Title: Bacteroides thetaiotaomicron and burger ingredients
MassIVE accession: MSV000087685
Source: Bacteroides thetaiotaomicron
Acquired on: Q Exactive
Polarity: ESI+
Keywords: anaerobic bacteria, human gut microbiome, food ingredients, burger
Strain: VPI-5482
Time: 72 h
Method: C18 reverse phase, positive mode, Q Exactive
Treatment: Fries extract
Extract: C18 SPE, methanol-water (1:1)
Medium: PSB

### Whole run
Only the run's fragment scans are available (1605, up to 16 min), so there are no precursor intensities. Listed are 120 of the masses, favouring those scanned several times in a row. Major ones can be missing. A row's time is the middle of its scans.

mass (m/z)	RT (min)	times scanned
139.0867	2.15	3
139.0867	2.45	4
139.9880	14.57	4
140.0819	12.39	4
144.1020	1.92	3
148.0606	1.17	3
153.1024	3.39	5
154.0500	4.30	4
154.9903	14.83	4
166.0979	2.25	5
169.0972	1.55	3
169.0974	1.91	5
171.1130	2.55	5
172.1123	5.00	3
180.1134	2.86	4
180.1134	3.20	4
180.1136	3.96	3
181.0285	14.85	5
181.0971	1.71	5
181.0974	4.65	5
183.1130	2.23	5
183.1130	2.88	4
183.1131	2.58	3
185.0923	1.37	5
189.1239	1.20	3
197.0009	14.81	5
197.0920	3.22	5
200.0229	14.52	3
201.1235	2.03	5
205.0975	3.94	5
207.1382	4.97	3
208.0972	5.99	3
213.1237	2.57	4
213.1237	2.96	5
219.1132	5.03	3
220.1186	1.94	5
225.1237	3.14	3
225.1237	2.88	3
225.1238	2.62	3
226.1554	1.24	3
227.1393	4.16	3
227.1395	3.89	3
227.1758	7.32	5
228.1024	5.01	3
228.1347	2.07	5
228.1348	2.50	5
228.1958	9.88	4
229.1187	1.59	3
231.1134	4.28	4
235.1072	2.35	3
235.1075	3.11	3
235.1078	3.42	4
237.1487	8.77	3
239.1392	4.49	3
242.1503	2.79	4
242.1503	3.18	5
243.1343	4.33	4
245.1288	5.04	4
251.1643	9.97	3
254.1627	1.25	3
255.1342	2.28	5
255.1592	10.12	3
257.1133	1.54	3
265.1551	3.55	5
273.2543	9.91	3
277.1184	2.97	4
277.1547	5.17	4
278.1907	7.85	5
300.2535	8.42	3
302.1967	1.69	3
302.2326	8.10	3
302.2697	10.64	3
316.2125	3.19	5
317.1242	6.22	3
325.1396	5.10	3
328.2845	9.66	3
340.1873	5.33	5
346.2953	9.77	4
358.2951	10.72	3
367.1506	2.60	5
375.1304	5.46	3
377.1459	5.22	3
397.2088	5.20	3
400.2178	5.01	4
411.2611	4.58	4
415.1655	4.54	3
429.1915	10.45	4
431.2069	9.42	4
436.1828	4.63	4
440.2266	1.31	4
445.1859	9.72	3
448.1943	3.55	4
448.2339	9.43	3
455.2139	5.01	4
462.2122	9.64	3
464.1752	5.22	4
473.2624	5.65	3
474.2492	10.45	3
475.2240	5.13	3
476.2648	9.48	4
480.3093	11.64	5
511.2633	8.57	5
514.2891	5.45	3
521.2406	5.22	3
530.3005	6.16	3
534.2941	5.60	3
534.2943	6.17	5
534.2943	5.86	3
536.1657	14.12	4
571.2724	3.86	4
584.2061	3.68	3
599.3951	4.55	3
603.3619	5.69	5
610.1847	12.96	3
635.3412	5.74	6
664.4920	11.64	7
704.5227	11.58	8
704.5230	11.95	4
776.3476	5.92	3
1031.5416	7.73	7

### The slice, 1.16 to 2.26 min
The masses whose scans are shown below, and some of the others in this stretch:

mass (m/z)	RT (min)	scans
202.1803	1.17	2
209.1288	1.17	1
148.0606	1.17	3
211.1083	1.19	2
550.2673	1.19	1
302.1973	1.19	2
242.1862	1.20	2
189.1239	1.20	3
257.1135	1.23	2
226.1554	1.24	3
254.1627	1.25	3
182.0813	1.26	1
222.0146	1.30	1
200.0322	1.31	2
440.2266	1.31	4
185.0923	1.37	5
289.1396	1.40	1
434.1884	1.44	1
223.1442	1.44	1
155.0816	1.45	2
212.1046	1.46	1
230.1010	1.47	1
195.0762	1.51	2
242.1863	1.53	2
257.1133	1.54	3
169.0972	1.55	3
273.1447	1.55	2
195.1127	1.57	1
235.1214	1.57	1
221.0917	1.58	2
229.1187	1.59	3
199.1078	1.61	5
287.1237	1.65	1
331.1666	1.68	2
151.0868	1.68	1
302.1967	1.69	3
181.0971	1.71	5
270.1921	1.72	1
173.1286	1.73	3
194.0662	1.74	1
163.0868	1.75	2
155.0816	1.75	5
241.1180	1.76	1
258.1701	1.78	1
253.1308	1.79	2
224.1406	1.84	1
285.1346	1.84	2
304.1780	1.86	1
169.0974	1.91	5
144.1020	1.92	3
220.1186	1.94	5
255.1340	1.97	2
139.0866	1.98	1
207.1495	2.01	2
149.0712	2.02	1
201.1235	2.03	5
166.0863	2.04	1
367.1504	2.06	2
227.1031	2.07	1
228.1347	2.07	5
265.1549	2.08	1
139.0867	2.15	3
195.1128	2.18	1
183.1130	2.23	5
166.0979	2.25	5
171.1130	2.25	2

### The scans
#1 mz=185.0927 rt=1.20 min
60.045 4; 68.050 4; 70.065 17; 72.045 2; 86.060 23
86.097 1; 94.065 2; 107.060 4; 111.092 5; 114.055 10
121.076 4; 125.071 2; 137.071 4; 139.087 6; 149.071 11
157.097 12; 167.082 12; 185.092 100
Ion formula C8H13N2O3+; adduct and structure open.
Structure candidates for C8H12N2O3 [M+H]+, most likely first:
  S,R,R-cyclo(Ala, OHPro), CC1N=C(O)C2CC(O)CN2C1=O: 0.23
  O=C1NC(CO)C(=O)N2CCCC12: 0.04
  not listed: 0.73

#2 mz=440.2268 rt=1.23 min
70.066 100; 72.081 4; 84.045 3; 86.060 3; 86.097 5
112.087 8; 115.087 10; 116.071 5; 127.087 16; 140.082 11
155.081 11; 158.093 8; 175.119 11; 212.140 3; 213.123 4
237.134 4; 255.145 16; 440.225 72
Fragment formulas: 255.145 C11H19N4O3+, 127.087 C6H11N2O+, 70.066 C4H8N+. C18H30N7O6+; most likely C18H29N7O6 as [M+H]+. No structure assigned.
Structure candidates for C18H29N7O6 [M+H]+, most likely first:
  N=C(N)NCCCC(NC(=O)C1CCCN1C(=O)CNC(=O)C1CCC(=O)N1)C(=O)O (in silico): 0.16
  not listed: 0.84

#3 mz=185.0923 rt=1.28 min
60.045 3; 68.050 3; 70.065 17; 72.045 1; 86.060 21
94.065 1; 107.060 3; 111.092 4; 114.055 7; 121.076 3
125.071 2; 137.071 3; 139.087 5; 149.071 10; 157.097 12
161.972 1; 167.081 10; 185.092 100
Ion formula C8H13N2O3+; adduct and structure open.
Structure candidates for C8H12N2O3 [M+H]+, most likely first:
  S,R,R-cyclo(Ala, OHPro), CC1N=C(O)C2CC(O)CN2C1=O: 0.23
  O=C1NC(CO)C(=O)N2CCCC12: 0.04
  not listed: 0.73

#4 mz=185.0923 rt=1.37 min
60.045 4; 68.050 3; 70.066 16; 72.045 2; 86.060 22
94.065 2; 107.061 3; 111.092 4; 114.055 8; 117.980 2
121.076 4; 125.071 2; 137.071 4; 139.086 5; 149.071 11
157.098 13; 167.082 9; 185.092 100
Ion formula C8H13N2O3+; adduct and structure open. Likely class: Carboxylic acids and derivatives.
Structure candidates for C8H12N2O3 [M+H]+, most likely first:
  S,R,R-cyclo(Ala, OHPro), CC1N=C(O)C2CC(O)CN2C1=O: 0.23
  O=C1NC(CO)C(=O)N2CCCC12: 0.04
  not listed: 0.73

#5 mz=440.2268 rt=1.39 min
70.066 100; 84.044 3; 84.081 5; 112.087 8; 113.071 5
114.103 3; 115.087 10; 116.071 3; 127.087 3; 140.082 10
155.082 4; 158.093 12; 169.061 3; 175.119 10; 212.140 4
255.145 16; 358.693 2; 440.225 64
Fragment formulas: 255.145 C11H19N4O3+, 158.093 C6H12N3O2+, 70.066 C4H8N+. C18H30N7O6+; most likely C18H29N7O6 as [M+H]+. No structure assigned. Likely class: Polypeptides.
Structure candidates for C18H29N7O6 [M+H]+, most likely first:
  N=C(N)NCCCC(NC(=O)C1CCCN1C(=O)CNC(=O)C1CCC(=O)N1)C(=O)O (in silico): 0.16
  not listed: 0.84

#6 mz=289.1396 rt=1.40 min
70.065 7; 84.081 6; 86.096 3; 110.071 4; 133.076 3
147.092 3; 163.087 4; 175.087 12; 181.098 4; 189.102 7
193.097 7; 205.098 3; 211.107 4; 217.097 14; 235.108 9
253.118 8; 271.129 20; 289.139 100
C12H21N2O6+; most likely C12H20N2O6 as [M+H]+. No structure assigned.
Structure candidates for C12H20N2O6 [M+H]+, most likely first:
  4-[6-(2,3,4-trihydroxybutyl)pyrazin-2-yl]butane-1,2,3-triol, OCC(O)C(O)Cc1cncc(CC(O)C(O)CO)n1: 0.09
  4-[5-(2,3,4-trihydroxybutyl)pyrazin-2-yl]butane-1,2,3-triol, OCC(O)C(O)Cc1cnc(CC(O)C(O)CO)cn1 (in silico): 0.08
  1-[5-(3,4-dihydroxybutyl)pyrazin-2-yl]butane-1,2,3,4-tetrol, OCC(O)CCc1cnc(C(O)C(O)C(O)CO)cn1: 0.04
  not listed: 0.79

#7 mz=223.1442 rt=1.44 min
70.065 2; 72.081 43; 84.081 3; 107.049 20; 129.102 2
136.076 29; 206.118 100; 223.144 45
Ion formula C12H19N2O2+; adduct and structure open. Likely class: Benzene and substituted derivatives.

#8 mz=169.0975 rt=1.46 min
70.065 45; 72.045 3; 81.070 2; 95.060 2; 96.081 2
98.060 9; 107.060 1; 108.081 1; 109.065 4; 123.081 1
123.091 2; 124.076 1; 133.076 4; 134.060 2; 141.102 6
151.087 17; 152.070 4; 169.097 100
Ion formula C8H13N2O2+; adduct and structure open. Likely class: Carboxylic acids and derivatives.

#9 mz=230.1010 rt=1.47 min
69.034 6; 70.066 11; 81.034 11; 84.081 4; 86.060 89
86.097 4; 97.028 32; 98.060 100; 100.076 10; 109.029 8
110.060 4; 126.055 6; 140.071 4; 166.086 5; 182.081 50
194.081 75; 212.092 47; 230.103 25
Assigned ions: 194.081 C10H12NO3+, 98.060 C5H8NO+, 86.060 C4H8NO+. Ion formula C10H16NO5+; adduct and structure open.

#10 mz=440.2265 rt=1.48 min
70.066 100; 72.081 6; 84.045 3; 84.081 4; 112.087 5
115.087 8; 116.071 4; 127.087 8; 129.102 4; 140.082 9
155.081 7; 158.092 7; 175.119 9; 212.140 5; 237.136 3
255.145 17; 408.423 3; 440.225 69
C18H30N7O6+; most likely C18H29N7O6 as [M+H]+. No structure assigned.
Structure candidates for C18H29N7O6 [M+H]+, most likely first:
  N=C(N)NCCCC(NC(=O)C1CCCN1C(=O)CNC(=O)C1CCC(=O)N1)C(=O)O (in silico): 0.16
  not listed: 0.84

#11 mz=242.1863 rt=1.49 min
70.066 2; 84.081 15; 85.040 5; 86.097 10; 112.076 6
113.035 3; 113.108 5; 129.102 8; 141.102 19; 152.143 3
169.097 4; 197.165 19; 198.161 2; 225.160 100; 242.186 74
Peaks explained: 225.160 C12H21N2O2+, 197.165 C11H21N2O+, 141.102 C7H13N2O+. C12H24N3O2+; most likely C12H23N3O2 as [M+H]+. No structure assigned.
Structure candidates for C12H23N3O2 [M+H]+, most likely first:
  3-(4-aminobutyl)-6-(2-methylpropyl)piperazine-2,5-dione, CC(C)CC1NC(=O)C(CCCCN)NC1=O: 0.40
  3-(4-aminobutyl)-6-[(2S)-butan-2-yl]piperazine-2,5-dione, CCC(C)C1NC(=O)C(CCCCN)NC1=O (in silico): 0.10
  not listed: 0.50

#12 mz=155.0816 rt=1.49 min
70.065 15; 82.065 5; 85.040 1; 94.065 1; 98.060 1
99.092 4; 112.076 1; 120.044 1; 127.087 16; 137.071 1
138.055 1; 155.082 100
Ion formula C7H11N2O2+; adduct and structure open.

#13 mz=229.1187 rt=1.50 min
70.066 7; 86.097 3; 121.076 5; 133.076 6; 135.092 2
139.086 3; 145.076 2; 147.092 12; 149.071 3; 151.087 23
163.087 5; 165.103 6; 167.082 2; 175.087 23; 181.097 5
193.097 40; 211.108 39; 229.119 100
C10H17N2O4+; most likely C10H16N2O4 as [M+H]+. No structure assigned.

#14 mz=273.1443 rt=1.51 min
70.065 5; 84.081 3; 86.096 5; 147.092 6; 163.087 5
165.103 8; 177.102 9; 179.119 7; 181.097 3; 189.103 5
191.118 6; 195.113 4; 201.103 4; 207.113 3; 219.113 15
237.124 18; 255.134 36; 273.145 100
Fragments: 255.134 C12H19N2O4+, 237.124 C12H17N2O3+, 219.113 C12H15N2O2+, 177.102 C10H13N2O+. C12H21N2O5+; most likely C12H20N2O5 as [M+H]+. No structure assigned.
Structure candidates for C12H20N2O5 [M+H]+, most likely first:
  4-[5-(3,4-dihydroxybutyl)pyrazin-2-yl]butane-1,2,3-triol, OCC(O)CCc1cnc(CC(O)C(O)CO)cn1: 0.22
  1-[6-(4-hydroxybutyl)pyrazin-2-yl]butane-1,2,3,4-tetrol, OCCCCc1cncc(C(O)C(O)C(O)CO)n1: 0.06
  4-[6-(2,3-dihydroxybutyl)pyrazin-2-yl]butane-1,2,3-triol, CC(O)C(O)Cc1cncc(CC(O)C(O)CO)n1: 0.04
  4-[5-(2,3-dihydroxybutyl)pyrazin-2-yl]butane-1,2,3-triol, CC(O)C(O)Cc1cnc(CC(O)C(O)CO)cn1: 0.03
  not listed: 0.65

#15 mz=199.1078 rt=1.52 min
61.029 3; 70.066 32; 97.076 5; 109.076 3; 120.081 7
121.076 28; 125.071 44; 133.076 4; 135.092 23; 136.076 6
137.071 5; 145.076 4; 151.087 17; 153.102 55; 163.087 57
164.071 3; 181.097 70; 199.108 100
Fragment formulas: 181.097 C9H13N2O2+, 163.087 C9H11N2O+, 153.102 C8H13N2O+, 125.071 C6H9N2O+. C9H15N2O3+; most likely C9H14N2O3 as [M+H]+. No structure assigned.
Structure candidates for C9H14N2O3 [M+H]+, most likely first:
  2-Methyl-3-(2',3',4'-trihydroxybutyl)pyrazine, Cc1nccnc1CC(O)C(O)CO: 0.26
  4-(6-methylpyrazin-2-yl)butane-1,2,3-triol, Cc1cncc(CC(O)C(O)CO)n1: 0.22
  not listed: 0.52

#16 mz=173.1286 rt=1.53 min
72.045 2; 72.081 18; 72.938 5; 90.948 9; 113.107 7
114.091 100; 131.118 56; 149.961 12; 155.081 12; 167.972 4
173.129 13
The precursor loses C2H2O (ketene) to 131.118. [M+H]+, C8H16N2O2, CC(=O)NCCCCNC(C)=O, N-(4-acetamidobutyl)acetamide [level 2]

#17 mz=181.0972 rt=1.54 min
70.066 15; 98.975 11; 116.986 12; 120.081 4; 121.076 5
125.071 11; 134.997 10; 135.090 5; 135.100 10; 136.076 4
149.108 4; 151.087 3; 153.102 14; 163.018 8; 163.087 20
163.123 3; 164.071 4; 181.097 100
Ion formula C9H13N2O2+; adduct and structure open. This ion alone may not settle the call.

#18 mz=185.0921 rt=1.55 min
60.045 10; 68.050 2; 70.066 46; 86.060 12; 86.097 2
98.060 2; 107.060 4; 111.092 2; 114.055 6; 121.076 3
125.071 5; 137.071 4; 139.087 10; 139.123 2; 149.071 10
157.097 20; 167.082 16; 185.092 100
Assigned ions: 167.082 C8H11N2O2+, 157.097 C7H13N2O2+, 70.066 C4H8N+. Ion formula C8H13N2O3+; adduct and structure open.
Structure candidates for C8H12N2O3 [M+H]+, most likely first:
  S,R,R-cyclo(Ala, OHPro), CC1N=C(O)C2CC(O)CN2C1=O: 0.23
  O=C1NC(CO)C(=O)N2CCCC12: 0.04
  not listed: 0.73

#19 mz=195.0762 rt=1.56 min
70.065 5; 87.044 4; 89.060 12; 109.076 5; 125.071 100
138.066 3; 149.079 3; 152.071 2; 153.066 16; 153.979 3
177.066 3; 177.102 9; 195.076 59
Ion formula C9H11N2O3+; adduct and structure open.

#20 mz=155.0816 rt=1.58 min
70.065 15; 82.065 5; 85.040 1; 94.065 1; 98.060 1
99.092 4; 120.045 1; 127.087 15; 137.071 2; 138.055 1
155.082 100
Ion formula C7H11N2O2+; adduct and structure open.

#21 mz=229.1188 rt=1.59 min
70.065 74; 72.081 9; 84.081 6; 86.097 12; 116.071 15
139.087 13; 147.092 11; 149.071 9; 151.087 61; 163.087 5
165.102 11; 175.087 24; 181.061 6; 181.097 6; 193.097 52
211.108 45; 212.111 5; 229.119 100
Fragments: 151.087 C8H11N2O+, 70.065 C4H8N+. C10H17N2O4+; most likely C10H16N2O4 as [M+H]+. No structure assigned.

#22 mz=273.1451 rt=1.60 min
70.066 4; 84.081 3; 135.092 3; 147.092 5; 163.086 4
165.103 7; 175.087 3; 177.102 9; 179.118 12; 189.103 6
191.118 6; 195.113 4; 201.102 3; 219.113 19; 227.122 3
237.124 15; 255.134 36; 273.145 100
C12H21N2O5+; most likely C12H20N2O5 as [M+H]+. No structure assigned.
Structure candidates for C12H20N2O5 [M+H]+, most likely first:
  4-[5-(3,4-dihydroxybutyl)pyrazin-2-yl]butane-1,2,3-triol, OCC(O)CCc1cnc(CC(O)C(O)CO)cn1: 0.22
  1-[6-(4-hydroxybutyl)pyrazin-2-yl]butane-1,2,3,4-tetrol, OCCCCc1cncc(C(O)C(O)C(O)CO)n1: 0.06
  4-[6-(2,3-dihydroxybutyl)pyrazin-2-yl]butane-1,2,3-triol, CC(O)C(O)Cc1cncc(CC(O)C(O)CO)n1: 0.04
  4-[5-(2,3-dihydroxybutyl)pyrazin-2-yl]butane-1,2,3-triol, CC(O)C(O)Cc1cnc(CC(O)C(O)CO)cn1: 0.03
  not listed: 0.65

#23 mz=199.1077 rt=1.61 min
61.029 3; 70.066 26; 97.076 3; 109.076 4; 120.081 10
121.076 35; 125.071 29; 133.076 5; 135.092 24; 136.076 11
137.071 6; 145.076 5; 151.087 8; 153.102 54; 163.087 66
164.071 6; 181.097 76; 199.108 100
C9H15N2O3+; most likely C9H14N2O3 as [M+H]+. No structure assigned.
Structure candidates for C9H14N2O3 [M+H]+, most likely first:
  2-Methyl-3-(2',3',4'-trihydroxybutyl)pyrazine, Cc1nccnc1CC(O)C(O)CO: 0.26
  4-(6-methylpyrazin-2-yl)butane-1,2,3-triol, Cc1cncc(CC(O)C(O)CO)n1: 0.22
  not listed: 0.52

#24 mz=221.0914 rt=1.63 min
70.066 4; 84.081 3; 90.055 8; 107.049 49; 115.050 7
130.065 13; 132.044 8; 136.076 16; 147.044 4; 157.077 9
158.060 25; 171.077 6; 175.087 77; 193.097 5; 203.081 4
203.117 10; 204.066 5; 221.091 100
C11H13N2O3+; most likely C11H12N2O3 as [M+H]+. No structure assigned.
Structure candidates for C11H12N2O3 [M+H]+, most likely first:
  Oxindolylalanine, NC(CC1C(=O)Nc2ccccc21)C(=O)O: 0.19
  O=C1CNC(=O)C(Cc2ccc(O)cc2)N1: 0.03
  not listed: 0.78

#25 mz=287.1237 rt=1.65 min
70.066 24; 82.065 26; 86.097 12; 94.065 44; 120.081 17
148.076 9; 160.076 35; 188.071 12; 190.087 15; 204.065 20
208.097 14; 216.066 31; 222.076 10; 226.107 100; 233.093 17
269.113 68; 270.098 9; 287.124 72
Assigned ions: 269.113 C12H17N2O5+, 226.107 C11H16NO4+, 160.076 C10H10NO+, 94.065 C6H8N+. C12H19N2O6+; most likely C12H18N2O6 as [M+H]+. No structure assigned.

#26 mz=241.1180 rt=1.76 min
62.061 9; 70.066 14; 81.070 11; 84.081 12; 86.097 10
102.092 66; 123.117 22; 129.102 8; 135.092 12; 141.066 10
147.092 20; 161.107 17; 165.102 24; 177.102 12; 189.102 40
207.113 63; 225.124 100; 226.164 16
Precursor loses CH2O2 + H2O to 177.102. Tentative composition C11H17N2O4+.

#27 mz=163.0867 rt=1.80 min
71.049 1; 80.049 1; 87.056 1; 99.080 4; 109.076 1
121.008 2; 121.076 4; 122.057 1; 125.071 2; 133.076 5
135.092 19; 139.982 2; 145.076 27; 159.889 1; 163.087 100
Assigned product ions: 145.076 C9H9N2+, 135.092 C8H11N2+, 133.076 C8H9N2+. Ion formula C9H11N2O+; adduct and structure open. Possibly formed in the source.

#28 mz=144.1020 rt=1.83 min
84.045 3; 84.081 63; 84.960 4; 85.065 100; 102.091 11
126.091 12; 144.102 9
Ion formula C7H14NO2+; adduct and structure open.

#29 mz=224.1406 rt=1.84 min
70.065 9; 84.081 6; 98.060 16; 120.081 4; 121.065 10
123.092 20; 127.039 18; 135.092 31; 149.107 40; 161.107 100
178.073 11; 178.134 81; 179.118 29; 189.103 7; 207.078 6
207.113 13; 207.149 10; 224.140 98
Precursor loses CH2O2 to 178.134, C2H5NO2 to 149.107. Assigned ions: 179.118 C10H15N2O+, 178.134 C10H16N3+, 161.107 C10H13N2+, 149.107 C9H13N2+, 135.092 C8H11N2+, 123.092 C7H11N2+. C11H18N3O2+; most likely C11H17N3O2 as [M+H]+. No structure assigned.

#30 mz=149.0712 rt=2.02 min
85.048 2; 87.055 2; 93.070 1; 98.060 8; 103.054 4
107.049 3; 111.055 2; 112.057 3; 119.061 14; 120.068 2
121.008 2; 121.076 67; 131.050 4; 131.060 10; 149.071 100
Peaks explained: 131.060 C8H7N2+, 121.076 C7H9N2+, 119.061 C7H7N2+. Ion formula C8H9N2O+; adduct and structure open.

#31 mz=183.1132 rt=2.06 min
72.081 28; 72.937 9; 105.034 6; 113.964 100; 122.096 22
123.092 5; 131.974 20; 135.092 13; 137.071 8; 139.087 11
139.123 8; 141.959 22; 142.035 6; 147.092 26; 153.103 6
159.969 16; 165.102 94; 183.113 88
Precursor loses H2O to 165.102, 2 H2O to 147.092. Ion formula C9H15N2O2+; adduct and structure open.

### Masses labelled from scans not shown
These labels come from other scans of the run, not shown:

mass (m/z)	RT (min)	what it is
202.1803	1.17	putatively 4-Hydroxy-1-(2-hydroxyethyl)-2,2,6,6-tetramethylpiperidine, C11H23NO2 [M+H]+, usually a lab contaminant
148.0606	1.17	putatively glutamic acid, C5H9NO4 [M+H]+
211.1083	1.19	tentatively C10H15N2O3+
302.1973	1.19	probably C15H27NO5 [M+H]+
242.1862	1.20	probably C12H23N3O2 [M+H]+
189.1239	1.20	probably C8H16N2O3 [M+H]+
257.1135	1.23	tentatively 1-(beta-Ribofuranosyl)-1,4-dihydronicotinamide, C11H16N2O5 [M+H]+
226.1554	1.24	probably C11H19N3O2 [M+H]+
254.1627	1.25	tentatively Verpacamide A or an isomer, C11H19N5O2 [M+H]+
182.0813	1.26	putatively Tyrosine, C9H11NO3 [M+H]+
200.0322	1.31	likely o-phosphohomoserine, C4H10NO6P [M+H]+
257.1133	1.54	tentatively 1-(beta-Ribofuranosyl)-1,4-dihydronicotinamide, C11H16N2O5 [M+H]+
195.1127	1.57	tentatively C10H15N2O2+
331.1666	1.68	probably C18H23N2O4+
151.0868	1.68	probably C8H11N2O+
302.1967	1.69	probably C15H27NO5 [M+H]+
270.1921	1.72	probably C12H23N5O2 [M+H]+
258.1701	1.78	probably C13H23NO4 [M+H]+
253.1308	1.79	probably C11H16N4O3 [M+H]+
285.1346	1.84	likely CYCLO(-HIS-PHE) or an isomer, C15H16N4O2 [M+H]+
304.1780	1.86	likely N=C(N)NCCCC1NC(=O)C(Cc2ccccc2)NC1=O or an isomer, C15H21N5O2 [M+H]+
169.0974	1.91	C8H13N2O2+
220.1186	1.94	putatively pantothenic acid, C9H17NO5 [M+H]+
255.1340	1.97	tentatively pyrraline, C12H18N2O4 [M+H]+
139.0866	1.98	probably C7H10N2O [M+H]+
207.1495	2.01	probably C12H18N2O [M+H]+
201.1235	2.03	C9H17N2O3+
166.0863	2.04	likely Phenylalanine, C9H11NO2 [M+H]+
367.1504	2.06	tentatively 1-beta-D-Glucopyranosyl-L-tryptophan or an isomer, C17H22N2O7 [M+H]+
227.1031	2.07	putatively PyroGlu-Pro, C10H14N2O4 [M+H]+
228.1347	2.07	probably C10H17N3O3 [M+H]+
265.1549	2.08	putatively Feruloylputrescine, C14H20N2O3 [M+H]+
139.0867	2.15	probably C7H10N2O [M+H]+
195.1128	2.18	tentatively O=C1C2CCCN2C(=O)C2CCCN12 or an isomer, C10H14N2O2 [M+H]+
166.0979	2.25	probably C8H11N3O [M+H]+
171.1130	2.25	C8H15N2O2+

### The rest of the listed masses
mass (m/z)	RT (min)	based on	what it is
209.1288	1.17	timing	probably [M+H-NH3]+ of the molecule that gives 226.1554 (C11H19N3O2)
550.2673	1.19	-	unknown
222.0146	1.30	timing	probably [M+Na]+ of the molecule that gives 200.0322 (likely o-phosphohomoserine)
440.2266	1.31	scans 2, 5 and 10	probably C18H29N7O6 [M+H]+
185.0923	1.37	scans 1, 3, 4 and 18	C8H13N2O3+
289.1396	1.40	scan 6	probably C12H20N2O6 [M+H]+
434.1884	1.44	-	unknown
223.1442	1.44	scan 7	C12H19N2O2+
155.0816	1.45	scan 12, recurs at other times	C7H11N2O2+ (perhaps background, or a peak's tail)
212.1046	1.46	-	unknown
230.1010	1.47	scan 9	C10H16NO5+
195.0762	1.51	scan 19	C9H11N2O3+
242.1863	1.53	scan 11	probably C12H23N3O2 [M+H]+
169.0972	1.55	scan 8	C8H13N2O2+
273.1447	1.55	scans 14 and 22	probably C12H20N2O5 [M+H]+
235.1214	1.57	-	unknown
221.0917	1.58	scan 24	probably C11H12N2O3 [M+H]+
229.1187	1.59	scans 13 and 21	probably C10H16N2O4 [M+H]+
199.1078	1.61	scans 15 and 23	probably C9H14N2O3 [M+H]+
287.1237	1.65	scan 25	probably C12H18N2O6 [M+H]+
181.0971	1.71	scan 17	probably C9H13N2O2+
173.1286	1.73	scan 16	putatively N-(4-acetamidobutyl)acetamide, C8H16N2O2 [M+H]+
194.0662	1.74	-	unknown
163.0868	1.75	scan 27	C9H11N2O+
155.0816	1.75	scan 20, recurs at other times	C7H11N2O2+ (perhaps background, or a peak's tail)
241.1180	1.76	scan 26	tentatively C11H17N2O4+
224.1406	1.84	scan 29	probably C11H17N3O2 [M+H]+
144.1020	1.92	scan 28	C7H14NO2+
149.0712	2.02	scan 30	C8H9N2O+
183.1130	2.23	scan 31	C9H15N2O2+

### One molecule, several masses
- At 1.24 min, 2 masses probably come from one molecule, C11H19N3O2: 226.1554 [M+H]+ and 209.1288 [M+H-NH3]+.
- At 1.31 min, 2 masses probably come from one molecule, likely o-phosphohomoserine (C4H10NO6P): 200.0322 [M+H]+ and 222.0146 [M+Na]+.